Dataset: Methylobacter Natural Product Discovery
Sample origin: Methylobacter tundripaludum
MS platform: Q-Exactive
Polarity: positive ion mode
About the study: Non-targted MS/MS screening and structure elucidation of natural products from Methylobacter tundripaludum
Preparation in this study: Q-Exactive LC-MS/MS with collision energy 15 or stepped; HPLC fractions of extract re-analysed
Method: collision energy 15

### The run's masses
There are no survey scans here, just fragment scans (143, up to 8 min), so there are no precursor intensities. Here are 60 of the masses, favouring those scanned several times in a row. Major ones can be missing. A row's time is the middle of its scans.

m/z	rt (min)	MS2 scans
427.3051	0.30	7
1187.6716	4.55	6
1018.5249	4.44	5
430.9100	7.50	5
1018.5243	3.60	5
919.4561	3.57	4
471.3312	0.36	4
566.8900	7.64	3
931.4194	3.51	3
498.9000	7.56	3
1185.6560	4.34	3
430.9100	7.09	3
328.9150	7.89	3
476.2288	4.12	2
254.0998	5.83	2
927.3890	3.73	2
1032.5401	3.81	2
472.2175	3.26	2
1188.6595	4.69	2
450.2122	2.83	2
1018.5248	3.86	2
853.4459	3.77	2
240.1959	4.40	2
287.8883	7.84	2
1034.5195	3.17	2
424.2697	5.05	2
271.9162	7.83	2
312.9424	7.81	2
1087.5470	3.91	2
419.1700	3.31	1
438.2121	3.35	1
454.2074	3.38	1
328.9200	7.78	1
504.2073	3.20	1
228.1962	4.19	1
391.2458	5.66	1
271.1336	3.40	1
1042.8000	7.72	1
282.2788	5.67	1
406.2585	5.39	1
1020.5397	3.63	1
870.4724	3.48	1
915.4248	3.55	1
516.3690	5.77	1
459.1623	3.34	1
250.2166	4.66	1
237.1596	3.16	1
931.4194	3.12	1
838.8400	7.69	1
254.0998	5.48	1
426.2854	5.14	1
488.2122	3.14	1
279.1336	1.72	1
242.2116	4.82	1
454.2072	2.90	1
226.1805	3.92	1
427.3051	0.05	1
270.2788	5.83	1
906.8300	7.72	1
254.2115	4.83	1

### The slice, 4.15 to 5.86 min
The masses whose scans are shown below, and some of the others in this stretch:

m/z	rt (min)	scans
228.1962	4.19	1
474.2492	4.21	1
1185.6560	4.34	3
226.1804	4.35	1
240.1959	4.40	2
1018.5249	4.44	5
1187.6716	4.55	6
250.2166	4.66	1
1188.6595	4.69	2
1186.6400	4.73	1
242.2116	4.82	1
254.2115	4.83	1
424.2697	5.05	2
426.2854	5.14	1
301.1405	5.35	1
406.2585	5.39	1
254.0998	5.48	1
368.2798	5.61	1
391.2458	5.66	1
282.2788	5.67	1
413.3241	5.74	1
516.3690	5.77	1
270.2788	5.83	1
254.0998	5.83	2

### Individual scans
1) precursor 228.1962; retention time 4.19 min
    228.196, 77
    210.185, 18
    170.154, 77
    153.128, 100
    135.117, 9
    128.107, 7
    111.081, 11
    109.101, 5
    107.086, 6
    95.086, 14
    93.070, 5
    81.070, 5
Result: Ion C13H26NO2+, likely [M+H]+ of C13H25NO2; structure open.
Fragment ions: 81.070: C6H9+ loss of C7H17NO2; 93.070: C7H9+; 95.086: C7H11+ loss of C6H15NO2; 107.086: C8H11+; 109.101: C8H13+ loss of C5H13NO2; 111.081: C7H11O+ loss of C6H15NO; 128.107: C7H14NO+ loss of C6H12O; 135.117: C10H15+; 153.128: C10H17O+ loss of C3H9NO; 170.154: C10H20NO+ loss of C3H6O; 210.185: C13H24NO+ loss of H2O; 228.196: C13H26NO2+ precursor

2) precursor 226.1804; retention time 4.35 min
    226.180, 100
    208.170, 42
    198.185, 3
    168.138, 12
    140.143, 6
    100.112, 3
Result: Ion formula C13H24NO2+; adduct and structure open.
Fragment ions: 100.112: C6H14N+ loss of C7H10O2; 140.143: C9H18N+ loss of C4H6O2; 168.138: C10H18NO+ loss of C3H6O; 198.185: C12H24NO+ loss of CO; 208.170: C13H22NO+ loss of H2O; 226.180: C13H24NO2+ precursor
Ranked candidates for C13H23NO2 [M+H]+: O=C1CCCCCCCCCCCNC1=O (in silico), p=7%; 5-nonanoylpyrrolidin-2-one, CCCCCCCCC(=O)C1CCC(=O)N1, p=5%; azacyclotetradecane-2,7-dione, O=C1CCCCCCCNC(=O)CCCC1, p=4%; not listed, p=84%

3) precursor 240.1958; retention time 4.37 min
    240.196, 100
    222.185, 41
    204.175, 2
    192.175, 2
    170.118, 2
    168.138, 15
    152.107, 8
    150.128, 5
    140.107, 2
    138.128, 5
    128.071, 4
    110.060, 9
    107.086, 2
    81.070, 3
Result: Ion formula C14H26NO2+; adduct and structure open.
Fragment ions: 81.070: C6H9+ loss of C8H17NO2; 107.086: C8H11+ loss of C6H15NO2; 110.060: C6H8NO+ loss of C8H18O; 128.071: C6H10NO2+ loss of C8H16; 138.128: C9H16N+ loss of C5H10O2; 140.107: C8H14NO+ loss of C6H12O; 150.128: C10H16N+ loss of C4H10O2; 152.107: C9H14NO+ loss of C5H12O; 168.138: C10H18NO+ loss of C4H8O; 170.118: C9H16NO2+ loss of C5H10; 192.175: C13H22N+ loss of CH4O2; 204.175: C14H22N+ loss of 2 H2O; 222.185: C14H24NO+ loss of H2O; 240.196: C14H26NO2+ precursor

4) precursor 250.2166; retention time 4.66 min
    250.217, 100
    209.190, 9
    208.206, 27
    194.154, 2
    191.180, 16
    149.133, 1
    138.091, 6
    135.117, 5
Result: Ion formula C16H28NO+; adduct and structure open.
Fragment ions: 135.117: C10H15+ loss of C6H13NO; 138.091: C8H12NO+ loss of C8H16; 149.133: C11H17+ loss of C5H11NO; 191.180: C14H23+ loss of C2H5NO; 194.154: C12H20NO+ loss of C4H8; 208.206: C14H26N+ loss of C2H2O; 209.190: C14H25O+ loss of C2H3N; 250.217: C16H28NO+ precursor

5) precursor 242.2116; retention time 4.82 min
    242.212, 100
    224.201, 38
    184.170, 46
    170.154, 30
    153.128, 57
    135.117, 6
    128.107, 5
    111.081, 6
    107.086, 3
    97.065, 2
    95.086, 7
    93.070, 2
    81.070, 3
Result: Ion formula C14H28NO2+; adduct and structure open.
Fragment ions: 81.070: C6H9+ loss of C8H19NO2; 93.070: C7H9+; 95.086: C7H11+ loss of C7H17NO2; 97.065: C6H9O+ loss of C8H19NO; 107.086: C8H11+; 111.081: C7H11O+ loss of C7H17NO; 128.107: C7H14NO+ loss of C7H14O; 153.128: C10H17O+ loss of C4H11NO; 170.154: C10H20NO+ loss of C4H8O; 184.170: C11H22NO+ loss of C3H6O; 224.201: C14H26NO+ loss of H2O; 242.212: C14H28NO2+ precursor

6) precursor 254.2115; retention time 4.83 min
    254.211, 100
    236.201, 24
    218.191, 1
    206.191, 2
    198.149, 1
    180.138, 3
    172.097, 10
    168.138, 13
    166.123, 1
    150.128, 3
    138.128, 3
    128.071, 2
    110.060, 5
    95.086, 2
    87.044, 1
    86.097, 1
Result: Ion formula C15H28NO2+; adduct and structure open.
Fragment ions: 86.097: C5H12N+ loss of C10H16O2; 87.044: C4H7O2+ loss of C11H21N; 95.086: C7H11+ loss of C8H17NO2; 110.060: C6H8NO+ loss of C9H20O; 128.071: C6H10NO2+ loss of C9H18; 138.128: C9H16N+ loss of C6H12O2; 150.128: C10H16N+ loss of C5H12O2; 166.123: C10H16NO+ loss of C5H12O; 168.138: C10H18NO+ loss of C5H10O; 180.138: C11H18NO+ loss of C4H10O; 198.149: C11H20NO2+ loss of C4H8; 206.191: C14H24N+ loss of CH4O2; 218.191: C15H24N+ loss of 2 H2O; 236.201: C15H26NO+ loss of H2O; 254.211: C15H28NO2+ precursor

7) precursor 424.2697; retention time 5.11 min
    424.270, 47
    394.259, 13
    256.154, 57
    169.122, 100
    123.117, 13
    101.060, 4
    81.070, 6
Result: Ion C23H38NO6+, likely [M+H]+ of C23H37NO6; structure open.
Fragment ions: 81.070: C6H9+; 101.060: C5H9O2+; 123.117: C9H15+; 169.122: C10H17O2+; 256.154: C13H22NO4+ loss of C10H16O2; 394.259: C22H36NO5+ loss of CH2O; 424.270: C23H38NO6+ precursor

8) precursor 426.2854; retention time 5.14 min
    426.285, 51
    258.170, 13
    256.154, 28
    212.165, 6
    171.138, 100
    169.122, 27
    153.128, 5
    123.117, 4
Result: Tentative composition C23H40NO6+.
Fragment ions: 123.117: C9H15+; 153.128: C10H17O+; 169.122: C10H17O2+; 171.138: C10H19O2+; 212.165: C12H22NO2+; 256.154: C13H22NO4+ loss of C10H18O2; 258.170: C13H24NO4+ loss of C10H16O2; 426.285: C23H40NO6+ precursor

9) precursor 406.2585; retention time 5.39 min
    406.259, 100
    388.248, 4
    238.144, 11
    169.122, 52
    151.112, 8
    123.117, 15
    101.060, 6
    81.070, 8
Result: Ion formula C23H36NO5+; adduct and structure open.
Fragment ions: 81.070: C6H9+; 101.060: C5H9O2+; 123.117: C9H15+; 151.112: C10H15O+; 169.122: C10H17O2+; 238.144: C13H20NO3+ loss of C10H16O2; 388.248: C23H34NO4+ loss of H2O; 406.259: C23H36NO5+ precursor

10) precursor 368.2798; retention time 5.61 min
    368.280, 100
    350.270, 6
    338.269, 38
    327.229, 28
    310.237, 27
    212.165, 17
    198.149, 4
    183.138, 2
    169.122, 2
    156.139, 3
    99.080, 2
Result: Ion formula C21H38NO4+; adduct and structure open.
Fragment ions: 99.080: C6H11O+; 156.139: C9H18NO+; 169.122: C10H17O2+ loss of C11H21NO2; 183.138: C11H19O2+ loss of C10H19NO2; 198.149: C11H20NO2+ loss of C10H18O2; 212.165: C12H22NO2+ loss of C9H16O2; 310.237: C18H32NO3+ loss of C3H6O; 338.269: C20H36NO3+ loss of CH2O; 350.270: C21H36NO3+ loss of H2O; 368.280: C21H38NO4+ precursor

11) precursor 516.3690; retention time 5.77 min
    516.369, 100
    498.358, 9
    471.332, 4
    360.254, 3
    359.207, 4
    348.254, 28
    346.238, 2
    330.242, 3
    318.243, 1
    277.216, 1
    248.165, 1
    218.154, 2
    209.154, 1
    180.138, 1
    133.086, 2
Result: Tentative composition C31H50NO5+.
Fragment ions: 180.138: C11H18NO+; 209.154: C13H21O2+; 218.154: C14H20NO+; 248.165: C15H22NO2+; 277.216: C18H29O2+; 318.243: C20H32NO2+ loss of C11H18O3; 330.242: C21H32NO2+ loss of C10H18O3; 346.238: C21H32NO3+ loss of C10H18O2; 348.254: C21H34NO3+ loss of C10H16O2; 360.254: C22H34NO3+ loss of C9H16O2; 471.332: C29H45NO4+•; 498.358: C31H48NO4+ loss of H2O; 516.369: C31H50NO5+ precursor

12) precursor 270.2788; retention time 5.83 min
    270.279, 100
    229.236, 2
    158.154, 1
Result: Ion formula C17H36NO+; adduct and structure open. This scan alone may not settle the call.

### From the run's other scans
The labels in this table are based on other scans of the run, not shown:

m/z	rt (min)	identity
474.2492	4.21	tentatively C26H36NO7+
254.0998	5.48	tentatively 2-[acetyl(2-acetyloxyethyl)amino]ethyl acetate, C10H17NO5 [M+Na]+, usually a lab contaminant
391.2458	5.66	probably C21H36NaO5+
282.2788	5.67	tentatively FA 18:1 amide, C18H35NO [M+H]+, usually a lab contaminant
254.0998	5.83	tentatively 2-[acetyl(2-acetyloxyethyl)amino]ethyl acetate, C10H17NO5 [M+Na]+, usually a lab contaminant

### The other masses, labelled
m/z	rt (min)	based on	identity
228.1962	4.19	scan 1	probably C13H25NO2 [M+H]+
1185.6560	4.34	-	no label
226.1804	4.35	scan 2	C13H24NO2+
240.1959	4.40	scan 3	C14H26NO2+
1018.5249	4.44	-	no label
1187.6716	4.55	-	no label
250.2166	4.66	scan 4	C16H28NO+
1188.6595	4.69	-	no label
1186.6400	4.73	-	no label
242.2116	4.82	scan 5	C14H28NO2+
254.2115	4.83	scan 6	C15H28NO2+
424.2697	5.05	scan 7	probably C23H37NO6 [M+H]+
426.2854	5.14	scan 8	tentatively C23H40NO6+
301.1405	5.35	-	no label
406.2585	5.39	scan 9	C23H36NO5+
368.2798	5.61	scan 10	C21H38NO4+
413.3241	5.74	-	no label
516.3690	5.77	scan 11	tentatively C31H50NO5+
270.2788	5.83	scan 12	probably C17H36NO+